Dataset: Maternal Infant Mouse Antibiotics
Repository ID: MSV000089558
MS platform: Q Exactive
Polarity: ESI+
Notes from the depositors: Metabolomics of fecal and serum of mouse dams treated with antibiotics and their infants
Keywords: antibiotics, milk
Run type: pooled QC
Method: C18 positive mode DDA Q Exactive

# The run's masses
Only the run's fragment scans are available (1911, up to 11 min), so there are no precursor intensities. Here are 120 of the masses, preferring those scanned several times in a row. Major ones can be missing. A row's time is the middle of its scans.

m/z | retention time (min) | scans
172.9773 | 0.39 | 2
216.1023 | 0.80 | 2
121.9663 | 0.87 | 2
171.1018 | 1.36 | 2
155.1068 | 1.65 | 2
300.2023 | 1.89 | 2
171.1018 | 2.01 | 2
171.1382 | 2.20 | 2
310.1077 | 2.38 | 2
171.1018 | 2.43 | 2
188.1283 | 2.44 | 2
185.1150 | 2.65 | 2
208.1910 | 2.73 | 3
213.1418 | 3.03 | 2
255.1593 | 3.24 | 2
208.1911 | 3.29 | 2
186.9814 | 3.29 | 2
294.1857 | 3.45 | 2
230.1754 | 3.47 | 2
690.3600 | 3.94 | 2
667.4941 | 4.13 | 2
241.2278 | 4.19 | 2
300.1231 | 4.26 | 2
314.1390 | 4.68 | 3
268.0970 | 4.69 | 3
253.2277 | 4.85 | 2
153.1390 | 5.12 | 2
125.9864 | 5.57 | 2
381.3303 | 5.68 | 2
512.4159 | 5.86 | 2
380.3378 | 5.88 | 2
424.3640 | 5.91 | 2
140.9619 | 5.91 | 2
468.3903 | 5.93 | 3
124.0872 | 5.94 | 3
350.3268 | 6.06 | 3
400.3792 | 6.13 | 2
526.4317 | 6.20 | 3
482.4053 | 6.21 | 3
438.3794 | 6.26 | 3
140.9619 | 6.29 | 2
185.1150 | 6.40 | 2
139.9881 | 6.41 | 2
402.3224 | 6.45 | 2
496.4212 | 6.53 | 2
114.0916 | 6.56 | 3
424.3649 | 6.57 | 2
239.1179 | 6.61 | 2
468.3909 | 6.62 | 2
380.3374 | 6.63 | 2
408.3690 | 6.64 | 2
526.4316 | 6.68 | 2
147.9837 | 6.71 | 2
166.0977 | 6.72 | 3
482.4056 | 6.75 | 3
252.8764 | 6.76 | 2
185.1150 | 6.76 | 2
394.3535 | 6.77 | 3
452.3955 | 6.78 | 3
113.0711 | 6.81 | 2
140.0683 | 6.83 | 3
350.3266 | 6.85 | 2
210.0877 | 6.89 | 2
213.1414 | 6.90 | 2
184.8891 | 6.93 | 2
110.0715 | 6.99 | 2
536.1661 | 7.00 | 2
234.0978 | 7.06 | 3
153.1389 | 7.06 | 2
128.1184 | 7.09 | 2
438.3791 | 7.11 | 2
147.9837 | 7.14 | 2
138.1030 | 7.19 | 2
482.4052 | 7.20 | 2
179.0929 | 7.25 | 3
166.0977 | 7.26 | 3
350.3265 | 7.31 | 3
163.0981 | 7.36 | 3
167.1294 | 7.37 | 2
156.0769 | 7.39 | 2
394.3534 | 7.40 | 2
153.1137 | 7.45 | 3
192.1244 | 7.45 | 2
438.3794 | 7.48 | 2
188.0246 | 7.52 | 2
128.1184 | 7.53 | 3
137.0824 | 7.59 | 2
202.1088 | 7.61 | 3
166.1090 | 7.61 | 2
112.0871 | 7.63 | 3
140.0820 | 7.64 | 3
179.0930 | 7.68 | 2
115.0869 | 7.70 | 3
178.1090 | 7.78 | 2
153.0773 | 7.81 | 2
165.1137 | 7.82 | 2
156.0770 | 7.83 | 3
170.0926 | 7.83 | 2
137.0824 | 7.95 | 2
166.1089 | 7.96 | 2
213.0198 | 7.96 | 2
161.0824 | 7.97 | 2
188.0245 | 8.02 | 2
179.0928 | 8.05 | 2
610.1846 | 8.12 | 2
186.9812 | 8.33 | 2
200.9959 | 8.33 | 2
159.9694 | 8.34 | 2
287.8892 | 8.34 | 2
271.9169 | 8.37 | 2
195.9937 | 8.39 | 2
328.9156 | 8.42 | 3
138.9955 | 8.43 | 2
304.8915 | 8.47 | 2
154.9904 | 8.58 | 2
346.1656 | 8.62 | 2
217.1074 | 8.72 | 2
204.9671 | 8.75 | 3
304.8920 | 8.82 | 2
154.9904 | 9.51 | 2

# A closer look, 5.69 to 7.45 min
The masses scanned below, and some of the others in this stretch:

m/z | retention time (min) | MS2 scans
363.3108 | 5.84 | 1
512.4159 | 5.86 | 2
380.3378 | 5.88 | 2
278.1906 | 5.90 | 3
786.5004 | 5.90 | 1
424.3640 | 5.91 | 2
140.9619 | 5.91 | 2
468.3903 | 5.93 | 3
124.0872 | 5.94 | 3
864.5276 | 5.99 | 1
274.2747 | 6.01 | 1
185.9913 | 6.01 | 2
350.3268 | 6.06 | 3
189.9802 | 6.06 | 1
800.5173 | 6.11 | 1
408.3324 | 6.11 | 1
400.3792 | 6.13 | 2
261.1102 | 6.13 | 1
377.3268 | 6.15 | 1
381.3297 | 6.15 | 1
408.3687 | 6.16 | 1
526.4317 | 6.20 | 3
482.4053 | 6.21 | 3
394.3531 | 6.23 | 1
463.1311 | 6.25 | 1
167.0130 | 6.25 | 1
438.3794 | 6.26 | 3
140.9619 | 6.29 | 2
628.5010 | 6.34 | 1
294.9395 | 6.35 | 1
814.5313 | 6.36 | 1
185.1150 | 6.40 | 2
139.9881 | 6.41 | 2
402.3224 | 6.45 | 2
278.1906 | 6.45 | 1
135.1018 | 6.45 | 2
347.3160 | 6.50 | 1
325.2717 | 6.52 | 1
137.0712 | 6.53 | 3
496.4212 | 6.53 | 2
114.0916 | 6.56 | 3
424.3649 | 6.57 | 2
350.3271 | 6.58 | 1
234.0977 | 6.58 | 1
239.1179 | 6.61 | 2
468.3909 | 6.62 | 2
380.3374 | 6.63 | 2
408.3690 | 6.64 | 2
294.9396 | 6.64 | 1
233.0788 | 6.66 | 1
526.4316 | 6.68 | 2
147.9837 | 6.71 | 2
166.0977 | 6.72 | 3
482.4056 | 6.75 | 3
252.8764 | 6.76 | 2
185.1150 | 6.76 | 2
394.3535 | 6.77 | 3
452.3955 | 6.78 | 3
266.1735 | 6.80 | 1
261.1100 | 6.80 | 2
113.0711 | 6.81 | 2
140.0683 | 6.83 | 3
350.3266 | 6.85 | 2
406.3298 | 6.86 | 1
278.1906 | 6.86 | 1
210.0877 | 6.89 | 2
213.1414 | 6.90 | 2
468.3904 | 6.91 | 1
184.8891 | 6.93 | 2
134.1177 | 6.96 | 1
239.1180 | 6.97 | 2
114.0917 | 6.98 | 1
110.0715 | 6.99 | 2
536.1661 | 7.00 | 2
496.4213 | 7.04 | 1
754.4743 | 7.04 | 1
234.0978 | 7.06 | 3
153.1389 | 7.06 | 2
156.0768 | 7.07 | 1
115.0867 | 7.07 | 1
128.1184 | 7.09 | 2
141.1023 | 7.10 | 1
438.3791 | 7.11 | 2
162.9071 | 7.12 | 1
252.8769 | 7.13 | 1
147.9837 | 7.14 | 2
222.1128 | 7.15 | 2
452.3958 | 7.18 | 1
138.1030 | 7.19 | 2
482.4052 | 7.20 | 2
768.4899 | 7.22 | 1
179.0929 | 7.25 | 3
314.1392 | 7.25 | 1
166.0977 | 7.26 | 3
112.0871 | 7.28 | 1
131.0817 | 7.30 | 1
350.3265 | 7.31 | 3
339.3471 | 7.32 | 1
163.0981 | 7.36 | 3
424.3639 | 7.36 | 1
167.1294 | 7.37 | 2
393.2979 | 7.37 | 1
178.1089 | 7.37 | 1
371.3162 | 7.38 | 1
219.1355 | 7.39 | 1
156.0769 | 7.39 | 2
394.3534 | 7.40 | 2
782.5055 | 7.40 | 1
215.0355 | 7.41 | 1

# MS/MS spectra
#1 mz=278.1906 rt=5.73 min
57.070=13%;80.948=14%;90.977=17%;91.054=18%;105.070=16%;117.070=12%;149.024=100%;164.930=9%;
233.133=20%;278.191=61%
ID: Fragments: 233.133 C18H17+, 105.070 C8H9+, 91.054 C7H7+. The ion is C20H24N+.

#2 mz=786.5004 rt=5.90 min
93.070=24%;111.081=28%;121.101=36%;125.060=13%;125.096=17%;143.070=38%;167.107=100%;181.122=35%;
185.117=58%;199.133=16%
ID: [M+NH4]+ of C41H68O13; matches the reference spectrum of CCC(O)CC1CCC(C(C)C(=O)OC(C)CC2CCC(C(C)C(=O)OC(C)CC3CCC(C(C)C(=O)OC(C)CC4CCC(C(C)C(=O)O)O4)O3)O2)O1. (Organic acids and derivatives / Carboxylic acids and derivatives)

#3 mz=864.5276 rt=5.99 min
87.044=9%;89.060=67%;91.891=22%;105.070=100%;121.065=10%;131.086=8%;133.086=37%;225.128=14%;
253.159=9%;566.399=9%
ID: Small ions: 133.086 C6H13O3+, 121.065 C8H9O+, 105.070 C8H9+, 89.060 C4H9O2+, 87.044 C4H7O2+. Commonly read as 133.086 (polyethylene glycol unit), 89.060 (polyethylene glycol unit), though other structures fit.

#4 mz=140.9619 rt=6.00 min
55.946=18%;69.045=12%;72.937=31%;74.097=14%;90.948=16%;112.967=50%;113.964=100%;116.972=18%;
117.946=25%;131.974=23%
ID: Likely inorganic or metal-containing ion.

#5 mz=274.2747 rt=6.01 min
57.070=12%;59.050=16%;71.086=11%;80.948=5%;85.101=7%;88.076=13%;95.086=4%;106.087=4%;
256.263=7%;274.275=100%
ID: Fragment formulas: 88.076 C4H10NO+, 59.050 C3H7O+, 57.070 C4H9+. The ion is C16H36NO2+.
Ranked candidates:
Lauryldiethanolamine, CCCCCCCCCCCCN(CCO)CCO as [M+H]+, p=0.35
Palmitic acid, CCCCCCCCCCCCCCCC(=O)O as [M+NH4]+, p=0.07
not listed, p=0.58

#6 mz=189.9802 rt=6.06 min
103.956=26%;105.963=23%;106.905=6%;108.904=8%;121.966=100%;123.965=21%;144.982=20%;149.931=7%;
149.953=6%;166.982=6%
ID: Likely inorganic or metal-containing ion.

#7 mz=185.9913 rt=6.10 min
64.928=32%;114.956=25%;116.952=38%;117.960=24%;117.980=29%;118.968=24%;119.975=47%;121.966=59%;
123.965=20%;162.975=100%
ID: Likely inorganic or metal-containing ion.

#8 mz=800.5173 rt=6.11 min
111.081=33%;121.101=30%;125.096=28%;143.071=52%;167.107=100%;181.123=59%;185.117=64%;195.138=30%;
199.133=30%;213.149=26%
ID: Ion C42H74NO13+, likely [M+NH4]+ of C42H70O13; structure open. Class: Carboxylic acids and derivatives.
Ranked candidates for C42H70O13 [M+NH4]+:
CCC(O)CC1CCC(C(C)C(=O)OC(C)CC2CCC(C(C)C(=O)OC(CC)CC3CCC(C(C)C(=O)OC(C)CC4CCC(C(C)C(=O)O)O4)O3)O2)O1, p=0.15
CCC(O)CC1CCC(C(C)C(=O)OC(CC)CC2CCC(C(C)C(=O)OC(C)CC3CCC(C(C)C(=O)OC(C)CC4CCC(C(C)C(=O)O)O4)O3)O2)O1, p=0.10
not listed, p=0.75

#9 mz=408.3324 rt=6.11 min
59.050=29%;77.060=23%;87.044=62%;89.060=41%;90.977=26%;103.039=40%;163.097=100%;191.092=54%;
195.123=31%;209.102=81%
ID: Ion C21H46NO6+, likely [M+NH4]+ of C21H42O6; structure open.

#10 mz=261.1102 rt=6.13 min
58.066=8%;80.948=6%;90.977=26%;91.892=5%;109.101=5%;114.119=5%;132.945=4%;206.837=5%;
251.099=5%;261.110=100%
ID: The ion is C13H18NaO4+. Another ion of the same compound would help confirm this.

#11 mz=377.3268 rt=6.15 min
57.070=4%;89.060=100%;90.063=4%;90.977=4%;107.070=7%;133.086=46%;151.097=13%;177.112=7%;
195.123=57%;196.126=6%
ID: Fragments: 195.123 C8H19O5+, 151.097 C6H15O4+, 107.070 C4H11O3+. Ion C21H45O5+, likely [M+H]+ of C21H44O5; structure open. Class: Organooxygen compounds.
Ranked candidates for C21H44O5 [M+H]+:
2-[2-[2-(2-tridecoxyethoxy)ethoxy]ethoxy]ethanol, CCCCCCCCCCCCCOCCOCCOCCOCCO, p=0.46
2-[2-[2-[2-(11-methyldodecoxy)ethoxy]ethoxy]ethoxy]ethanol, CC(C)CCCCCCCCCCOCCOCCOCCOCCO, p=0.03
not listed, p=0.51

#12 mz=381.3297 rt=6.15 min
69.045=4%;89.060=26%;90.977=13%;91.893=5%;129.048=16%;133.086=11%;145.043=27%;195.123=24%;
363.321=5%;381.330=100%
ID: Small ions: 133.086 C6H13O3+, 89.060 C4H9O2+, 69.045 C3H5N2+. Commonly read as 133.086 (polyethylene glycol unit), 89.060 (polyethylene glycol unit), though other structures fit.

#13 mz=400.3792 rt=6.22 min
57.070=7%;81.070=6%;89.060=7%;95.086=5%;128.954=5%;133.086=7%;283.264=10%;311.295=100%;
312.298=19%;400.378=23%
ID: Assigned product ions: 311.295 C20H39O2+, 283.264 C18H35O2+, 57.070 C4H9+. The ion is C24H50NO3+.
Ranked candidates for C24H50NO3 [M]+:
2-hydroxyethyl-dimethyl-(2-octadecanoyloxyethyl)azanium, CCCCCCCCCCCCCCCCCC(=O)OCC[N+](C)(C)CCO, p=0.42
not listed, p=0.58

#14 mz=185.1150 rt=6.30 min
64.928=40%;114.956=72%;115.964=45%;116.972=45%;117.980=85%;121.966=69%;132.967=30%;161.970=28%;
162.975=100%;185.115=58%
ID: Likely inorganic or metal-containing ion.

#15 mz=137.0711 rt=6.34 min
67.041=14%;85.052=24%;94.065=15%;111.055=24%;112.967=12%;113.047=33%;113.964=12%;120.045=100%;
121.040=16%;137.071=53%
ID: The ion is C7H9N2O+.

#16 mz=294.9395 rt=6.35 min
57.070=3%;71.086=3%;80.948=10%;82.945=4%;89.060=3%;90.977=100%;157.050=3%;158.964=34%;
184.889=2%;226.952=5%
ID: Likely salt cluster ion.

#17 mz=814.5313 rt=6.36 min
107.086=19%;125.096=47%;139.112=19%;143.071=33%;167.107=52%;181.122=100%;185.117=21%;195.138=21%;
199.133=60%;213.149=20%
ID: Fragments: 199.133 C11H19O3+, 181.122 C11H17O2+, 167.107 C10H15O2+. [M+NH4]+ of C43H72O13; a weak lead is CCC(O)CC1CCC(C(C)C(=O)OC(CC)CC2CCC(C(C)C(=O)OC(C)CC3CCC(C(C)C(=O)OC(CC)CC4CCC(C(C)C(=O)O)O4)O3)O2)O1 or something close to it. Class: Carboxylic acids and derivatives.

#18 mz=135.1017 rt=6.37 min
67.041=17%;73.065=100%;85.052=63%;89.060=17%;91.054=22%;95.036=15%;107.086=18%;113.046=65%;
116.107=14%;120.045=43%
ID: Fragments: 89.060 C4H9O2+, 73.065 C4H9O+. Tentatively 2-(2-Ethoxyethoxy)ethanol, CCOCCOCCO (C6H14O3, [M+H]+). Much of the strong signal is not assigned to this ion.

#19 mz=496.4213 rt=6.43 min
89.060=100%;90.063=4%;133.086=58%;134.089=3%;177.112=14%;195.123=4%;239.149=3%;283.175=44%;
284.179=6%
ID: Ion C26H58NO7+, likely [M+NH4]+ of C26H54O7; structure open. Class: Organooxygen compounds.

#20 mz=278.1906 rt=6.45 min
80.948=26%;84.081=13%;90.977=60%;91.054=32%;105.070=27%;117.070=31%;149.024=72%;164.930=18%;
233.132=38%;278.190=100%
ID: The ion is C20H24N+.

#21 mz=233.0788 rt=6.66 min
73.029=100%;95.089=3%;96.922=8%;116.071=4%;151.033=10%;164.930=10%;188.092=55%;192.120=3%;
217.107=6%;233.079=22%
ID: Ion formula probably C11H14NaO4+. Another ion of the same compound would help confirm this.

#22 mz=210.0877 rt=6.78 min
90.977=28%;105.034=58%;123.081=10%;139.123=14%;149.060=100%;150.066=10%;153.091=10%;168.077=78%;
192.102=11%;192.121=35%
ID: Ion C9H12N3O3+, likely [M+H]+ of C9H11N3O3; structure open.

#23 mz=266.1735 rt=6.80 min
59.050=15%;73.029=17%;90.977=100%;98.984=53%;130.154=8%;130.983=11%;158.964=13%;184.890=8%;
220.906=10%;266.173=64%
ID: The ion is C13H25NNaO3+. Another ion of the same compound would help confirm this.

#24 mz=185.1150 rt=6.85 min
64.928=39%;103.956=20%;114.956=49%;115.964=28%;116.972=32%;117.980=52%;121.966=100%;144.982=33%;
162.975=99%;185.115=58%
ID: Likely inorganic or metal-containing ion.

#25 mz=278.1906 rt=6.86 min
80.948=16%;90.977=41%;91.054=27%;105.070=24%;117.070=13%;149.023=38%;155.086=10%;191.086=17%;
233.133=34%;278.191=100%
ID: Assigned ions: 233.133 C18H17+, 191.086 C15H11+, 155.086 C12H11+, 117.070 C9H9+, 105.070 C8H9+, 91.054 C7H7+. The ion is C20H24N+.

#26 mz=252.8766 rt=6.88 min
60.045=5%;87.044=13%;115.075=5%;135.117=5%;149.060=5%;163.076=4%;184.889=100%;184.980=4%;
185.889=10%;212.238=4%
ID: Likely inorganic or metal-containing ion. This scan alone may not settle the call.

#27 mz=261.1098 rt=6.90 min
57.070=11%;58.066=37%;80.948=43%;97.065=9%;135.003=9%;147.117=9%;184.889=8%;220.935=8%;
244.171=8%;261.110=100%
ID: Small ions: 147.117 C11H15+, 97.065 C6H9O+, 58.066 C3H8N+, 57.070 C4H9+.

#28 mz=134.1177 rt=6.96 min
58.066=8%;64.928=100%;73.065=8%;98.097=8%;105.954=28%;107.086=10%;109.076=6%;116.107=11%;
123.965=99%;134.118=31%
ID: Fragments: 116.107 C6H14NO+, 58.066 C3H8N+. Ion C6H16NO2+, likely [M+H]+ of C6H15NO2; structure open. Much of the strong signal is not assigned to this ion.

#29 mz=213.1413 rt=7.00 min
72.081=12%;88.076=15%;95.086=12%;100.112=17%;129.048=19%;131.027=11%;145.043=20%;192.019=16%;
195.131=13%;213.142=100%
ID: Mass differences fit H2O to 195.131. Small ions: 100.112 C6H14N+, 95.086 C7H11+, 72.081 C4H10N+.

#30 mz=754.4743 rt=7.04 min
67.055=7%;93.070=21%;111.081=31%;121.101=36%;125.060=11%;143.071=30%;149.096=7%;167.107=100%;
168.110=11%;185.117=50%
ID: Ion C40H68NO12+, likely [M+NH4]+ of C40H64O12; structure open. Class: Macrolides and analogues.

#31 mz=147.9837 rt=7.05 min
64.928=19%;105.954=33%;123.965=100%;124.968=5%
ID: Likely inorganic or metal-containing ion.

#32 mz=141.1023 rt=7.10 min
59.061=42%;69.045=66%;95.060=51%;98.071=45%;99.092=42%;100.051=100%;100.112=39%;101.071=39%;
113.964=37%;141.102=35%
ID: Peaks explained: 99.092 C5H11N2+, 95.060 C5H7N2+, 69.045 C3H5N2+, 59.061 C2H7N2+. Ion formula probably C7H13N2O+.

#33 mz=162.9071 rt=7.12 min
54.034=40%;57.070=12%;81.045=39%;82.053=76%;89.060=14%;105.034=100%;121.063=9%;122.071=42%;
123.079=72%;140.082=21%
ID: No annotation.

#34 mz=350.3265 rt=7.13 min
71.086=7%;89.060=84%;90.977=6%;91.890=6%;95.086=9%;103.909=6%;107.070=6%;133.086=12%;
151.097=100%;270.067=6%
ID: Ion C19H44NO4+, likely [M+NH4]+ of C19H40O4; structure open. Class: Organooxygen compounds.
Ranked candidates for C19H40O4 [M+NH4]+:
2-[2-(2-tridecoxyethoxy)ethoxy]ethanol, CCCCCCCCCCCCCOCCOCCOCCO, p=0.50
2-[2-(2-tridecan-2-yloxyethoxy)ethoxy]ethanol, CCCCCCCCCCCC(C)OCCOCCOCCO, p=0.09
not listed, p=0.41

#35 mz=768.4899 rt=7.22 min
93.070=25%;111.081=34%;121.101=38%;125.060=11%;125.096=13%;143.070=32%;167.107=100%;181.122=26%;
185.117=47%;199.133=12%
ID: Level 2: Monactin | C41H66O12 | [M+NH4]+ | CCC1CC2CCC(O2)C(C)C(=O)OC(C)CC2CCC(O2)C(C)C(=O)OC(C)CC2CCC(O2)C(C)C(=O)OC(C)CC2CCC(O2)C(C)C(=O)O1. Compound class: Phenylpropanoids and polyketides > Macrolides and analogues.

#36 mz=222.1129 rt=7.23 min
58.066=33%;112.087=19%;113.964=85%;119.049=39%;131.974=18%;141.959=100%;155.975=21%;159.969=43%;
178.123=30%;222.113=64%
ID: Peaks explained: 178.123 C11H16NO+, 119.049 C8H7O+, 58.066 C3H8N+. Ion formula probably C12H16NO3+. Much of the strong signal is not assigned to this ion.

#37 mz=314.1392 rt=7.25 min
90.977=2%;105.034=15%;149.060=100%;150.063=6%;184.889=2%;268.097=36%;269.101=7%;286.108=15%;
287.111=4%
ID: The ion is C18H20NO4+. Class: Coumarins and derivatives.

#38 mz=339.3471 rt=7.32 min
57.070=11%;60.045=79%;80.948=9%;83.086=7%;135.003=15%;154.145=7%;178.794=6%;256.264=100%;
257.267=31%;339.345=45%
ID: [M+H]+ of C22H43NO; a weak lead is N-cyclohexylhexadecanamide, CCCCCCCCCCCCCCCC(=O)NC1CCCCC1 or something close to it. What was isolated is the M+1 isotope of that ion.

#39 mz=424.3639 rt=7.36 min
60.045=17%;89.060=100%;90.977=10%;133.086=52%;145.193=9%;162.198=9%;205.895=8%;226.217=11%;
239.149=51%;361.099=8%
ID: Fragments: 239.149 C10H23O6+, 226.217 C14H28NO+. [M+NH4]+ of C22H46O6; a weak lead is Laureth-5, CCCCCCCCCCCCOCCOCCOCCOCCOCCO or something close to it. Class: Organooxygen compounds.

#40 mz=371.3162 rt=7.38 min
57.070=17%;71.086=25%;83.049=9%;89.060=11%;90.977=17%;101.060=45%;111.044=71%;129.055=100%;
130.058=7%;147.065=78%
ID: Level 3: C22H42O4 | [M+H]+ | Di(2-ethylhexyl) adipate or isomer | CCCCC(CC)COC(=O)CCCCC(=O)OCC(CC)CCCC. Class: Fatty Acyls.

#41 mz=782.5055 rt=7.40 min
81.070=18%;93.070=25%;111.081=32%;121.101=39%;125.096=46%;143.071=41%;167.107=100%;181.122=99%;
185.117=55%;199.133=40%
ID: Assigned product ions: 199.133 C11H19O3+, 185.117 C10H17O3+, 181.122 C11H17O2+, 167.107 C10H15O2+, 143.071 C7H11O3+, 125.096 C8H13O+. Level 2: Dinactin | C42H68O12 | [M+NH4]+ | CCC1CC2CCC(O2)C(C)C(=O)OC(C)CC2CCC(O2)C(C)C(=O)OC(CC)CC2CCC(O2)C(C)C(=O)OC(C)CC2CCC(O2)C(C)C(=O)O1. Belongs to Phenylpropanoids and polyketides / Macrolides and analogues.

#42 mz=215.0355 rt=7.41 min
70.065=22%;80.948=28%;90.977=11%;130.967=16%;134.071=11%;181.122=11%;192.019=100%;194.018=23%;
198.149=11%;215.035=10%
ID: Unassigned.

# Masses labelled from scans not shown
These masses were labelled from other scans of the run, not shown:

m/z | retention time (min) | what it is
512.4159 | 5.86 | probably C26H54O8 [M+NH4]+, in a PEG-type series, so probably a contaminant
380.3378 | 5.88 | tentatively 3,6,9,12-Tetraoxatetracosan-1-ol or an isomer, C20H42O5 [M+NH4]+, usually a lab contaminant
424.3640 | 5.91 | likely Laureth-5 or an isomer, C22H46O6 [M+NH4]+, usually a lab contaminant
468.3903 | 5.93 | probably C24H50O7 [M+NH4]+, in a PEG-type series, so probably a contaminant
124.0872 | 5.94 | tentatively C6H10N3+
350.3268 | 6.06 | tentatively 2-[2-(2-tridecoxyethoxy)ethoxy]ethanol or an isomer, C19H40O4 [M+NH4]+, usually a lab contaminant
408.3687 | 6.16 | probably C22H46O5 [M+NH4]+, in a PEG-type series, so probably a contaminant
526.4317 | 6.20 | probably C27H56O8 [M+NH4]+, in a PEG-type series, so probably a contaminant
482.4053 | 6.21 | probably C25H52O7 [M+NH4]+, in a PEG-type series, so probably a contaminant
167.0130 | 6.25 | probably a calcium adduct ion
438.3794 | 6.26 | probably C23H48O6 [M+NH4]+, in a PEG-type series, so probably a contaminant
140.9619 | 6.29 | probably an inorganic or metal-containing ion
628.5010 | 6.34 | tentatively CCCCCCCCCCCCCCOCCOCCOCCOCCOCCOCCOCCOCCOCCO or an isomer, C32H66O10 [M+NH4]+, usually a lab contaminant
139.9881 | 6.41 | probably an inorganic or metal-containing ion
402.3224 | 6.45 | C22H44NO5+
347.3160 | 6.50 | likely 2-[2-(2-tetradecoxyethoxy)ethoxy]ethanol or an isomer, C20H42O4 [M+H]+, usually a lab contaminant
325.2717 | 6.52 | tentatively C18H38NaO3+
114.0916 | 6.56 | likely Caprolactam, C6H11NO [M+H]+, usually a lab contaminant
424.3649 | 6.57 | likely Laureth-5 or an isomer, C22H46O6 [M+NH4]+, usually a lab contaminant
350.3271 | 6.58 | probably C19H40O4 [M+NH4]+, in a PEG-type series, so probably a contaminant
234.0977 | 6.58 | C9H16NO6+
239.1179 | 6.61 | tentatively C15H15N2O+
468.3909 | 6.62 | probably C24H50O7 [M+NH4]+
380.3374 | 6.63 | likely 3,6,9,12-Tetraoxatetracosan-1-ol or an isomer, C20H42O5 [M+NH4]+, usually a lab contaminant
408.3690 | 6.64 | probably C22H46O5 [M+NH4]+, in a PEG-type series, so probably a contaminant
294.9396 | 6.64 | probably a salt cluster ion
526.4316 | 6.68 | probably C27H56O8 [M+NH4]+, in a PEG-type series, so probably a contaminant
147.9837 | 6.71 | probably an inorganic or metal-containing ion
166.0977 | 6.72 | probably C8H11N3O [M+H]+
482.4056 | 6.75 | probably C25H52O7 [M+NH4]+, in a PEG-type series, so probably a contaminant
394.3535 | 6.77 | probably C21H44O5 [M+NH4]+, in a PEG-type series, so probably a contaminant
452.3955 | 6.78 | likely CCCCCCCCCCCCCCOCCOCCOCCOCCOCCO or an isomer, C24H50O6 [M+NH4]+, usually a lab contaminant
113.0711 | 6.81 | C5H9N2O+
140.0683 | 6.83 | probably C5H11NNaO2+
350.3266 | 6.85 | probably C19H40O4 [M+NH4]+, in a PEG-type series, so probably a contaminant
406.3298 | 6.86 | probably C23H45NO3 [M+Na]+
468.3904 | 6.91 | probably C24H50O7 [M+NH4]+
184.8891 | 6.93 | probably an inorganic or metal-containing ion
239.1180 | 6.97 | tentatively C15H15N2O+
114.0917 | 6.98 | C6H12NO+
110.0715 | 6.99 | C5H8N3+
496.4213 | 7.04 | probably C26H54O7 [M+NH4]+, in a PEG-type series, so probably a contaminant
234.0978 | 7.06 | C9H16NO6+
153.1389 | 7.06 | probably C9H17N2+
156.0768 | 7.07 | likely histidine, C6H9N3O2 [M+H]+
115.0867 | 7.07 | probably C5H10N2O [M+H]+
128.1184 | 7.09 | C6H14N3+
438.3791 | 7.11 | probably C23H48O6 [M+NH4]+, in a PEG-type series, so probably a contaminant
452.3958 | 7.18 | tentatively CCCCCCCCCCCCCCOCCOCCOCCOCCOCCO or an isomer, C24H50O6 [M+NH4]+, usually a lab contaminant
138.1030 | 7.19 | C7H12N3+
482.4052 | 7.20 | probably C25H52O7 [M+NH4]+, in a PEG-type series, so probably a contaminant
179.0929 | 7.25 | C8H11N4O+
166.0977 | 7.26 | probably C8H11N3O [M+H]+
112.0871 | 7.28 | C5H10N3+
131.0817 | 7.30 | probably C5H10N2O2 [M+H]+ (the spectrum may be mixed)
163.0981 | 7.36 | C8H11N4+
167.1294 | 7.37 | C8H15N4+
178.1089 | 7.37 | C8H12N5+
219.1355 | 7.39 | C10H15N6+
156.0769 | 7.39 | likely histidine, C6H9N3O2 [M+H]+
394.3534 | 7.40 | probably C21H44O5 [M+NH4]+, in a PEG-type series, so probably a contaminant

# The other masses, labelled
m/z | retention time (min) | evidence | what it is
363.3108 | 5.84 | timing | probably [M+H]+ of the molecule that gives 380.3378 (tentatively 3,6,9,12-Tetraoxatetracosan-1-ol or an isomer), usually a lab contaminant
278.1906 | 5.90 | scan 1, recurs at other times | probably C20H24N+ (perhaps background, or a peak's tail)
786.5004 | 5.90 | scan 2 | putatively CCC(O)CC1CCC(C(C)C(=O)OC(C)CC2CCC(C(C)C(=O)OC(C)CC3CCC(C(C)C(=O)OC(C)CC4CCC(C(C)C(=O)O)O4)O3)O2)O1, C41H68O13 [M+NH4]+
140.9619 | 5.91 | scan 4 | probably an inorganic or metal-containing ion
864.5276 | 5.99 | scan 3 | not assigned
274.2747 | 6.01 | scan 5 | C16H36NO2+
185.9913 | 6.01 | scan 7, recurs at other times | probably an inorganic or metal-containing ion (perhaps background, or a peak's tail)
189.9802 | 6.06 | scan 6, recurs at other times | probably an inorganic or metal-containing ion (perhaps background, or a peak's tail)
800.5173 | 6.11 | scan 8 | probably C42H70O13 [M+NH4]+
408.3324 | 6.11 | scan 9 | probably C21H42O6 [M+NH4]+
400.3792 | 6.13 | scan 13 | C24H50NO3+
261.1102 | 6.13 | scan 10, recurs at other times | probably C13H18NaO4+ (perhaps background, or a peak's tail)
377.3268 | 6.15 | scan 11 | probably C21H44O5 [M+H]+
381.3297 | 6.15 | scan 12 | not assigned
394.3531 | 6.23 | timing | probably [M+NH4]+ of the molecule that gives 377.3268 (C21H44O5)
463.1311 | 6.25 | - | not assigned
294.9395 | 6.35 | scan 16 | probably a salt cluster ion
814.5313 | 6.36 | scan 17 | tentatively CCC(O)CC1CCC(C(C)C(=O)OC(CC)CC2CCC(C(C)C(=O)OC(C)CC3CCC(C(C)C(=O)OC(CC)CC4CCC(C(C)C(=O)O)O4)O3)O2)O1 or an isomer, C43H72O13 [M+NH4]+
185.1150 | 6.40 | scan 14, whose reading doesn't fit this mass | not assigned
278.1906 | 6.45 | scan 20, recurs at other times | probably C20H24N+ (perhaps background, or a peak's tail)
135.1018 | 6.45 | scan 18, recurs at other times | tentatively 2-(2-Ethoxyethoxy)ethanol, C6H14O3 [M+H]+ (the spectrum may be mixed), usually a lab contaminant (perhaps background, or a peak's tail)
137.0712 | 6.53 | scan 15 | C7H9N2O+
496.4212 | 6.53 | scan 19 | probably C26H54O7 [M+NH4]+, in a PEG-type series, so probably a contaminant
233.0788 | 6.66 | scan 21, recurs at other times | tentatively C11H14NaO4+ (perhaps background, or a peak's tail)
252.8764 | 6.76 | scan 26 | probably an inorganic or metal-containing ion
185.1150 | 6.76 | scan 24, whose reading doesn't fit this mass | not assigned
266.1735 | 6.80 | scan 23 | probably C13H25NNaO3+
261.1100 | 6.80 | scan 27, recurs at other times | not assigned (perhaps background, or a peak's tail)
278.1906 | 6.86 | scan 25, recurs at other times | probably C20H24N+ (perhaps background, or a peak's tail)
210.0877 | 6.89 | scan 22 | probably C9H11N3O3 [M+H]+
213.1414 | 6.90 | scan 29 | not assigned
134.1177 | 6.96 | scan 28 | probably C6H15NO2 [M+H]+ (the spectrum may be mixed)
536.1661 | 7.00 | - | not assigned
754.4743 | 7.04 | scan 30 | probably C40H64O12 [M+NH4]+
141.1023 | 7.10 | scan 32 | tentatively C7H13N2O+
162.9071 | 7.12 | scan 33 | not assigned
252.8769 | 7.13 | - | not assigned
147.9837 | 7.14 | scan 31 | probably an inorganic or metal-containing ion
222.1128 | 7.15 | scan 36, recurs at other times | tentatively C12H16NO3+ (the spectrum may be mixed) (perhaps background, or a peak's tail)
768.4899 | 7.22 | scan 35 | putatively Monactin, C41H66O12 [M+NH4]+
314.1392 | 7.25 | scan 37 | C18H20NO4+
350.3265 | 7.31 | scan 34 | probably C19H40O4 [M+NH4]+, in a PEG-type series, so probably a contaminant
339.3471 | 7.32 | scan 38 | perhaps an isotope peak of C22H44NO+
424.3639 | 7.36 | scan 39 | tentatively Laureth-5 or an isomer, C22H46O6 [M+NH4]+, usually a lab contaminant
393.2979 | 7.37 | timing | probably [M+Na]+ of the molecule that gives 371.3162 (tentatively Di(2-ethylhexyl) adipate or an isomer), usually a lab contaminant
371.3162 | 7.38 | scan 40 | tentatively Di(2-ethylhexyl) adipate or an isomer, C22H42O4 [M+H]+, usually a lab contaminant
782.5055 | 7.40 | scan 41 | putatively Dinactin, C42H68O12 [M+NH4]+
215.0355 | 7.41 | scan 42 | not assigned

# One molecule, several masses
- At 5.88 min, 2 masses probably come from one molecule, tentatively 3,6,9,12-Tetraoxatetracosan-1-ol or an isomer (C20H42O5), usually a lab contaminant: 380.3378 [M+NH4]+ and 363.3108 [M+H]+.
- At 6.15 min, 2 masses probably come from one molecule, C21H44O5: 377.3268 [M+H]+ and 394.3531 [M+NH4]+.
- At 7.38 min, 2 masses probably come from one molecule, tentatively Di(2-ethylhexyl) adipate or an isomer (C22H42O4), usually a lab contaminant: 371.3162 [M+H]+ and 393.2979 [M+Na]+.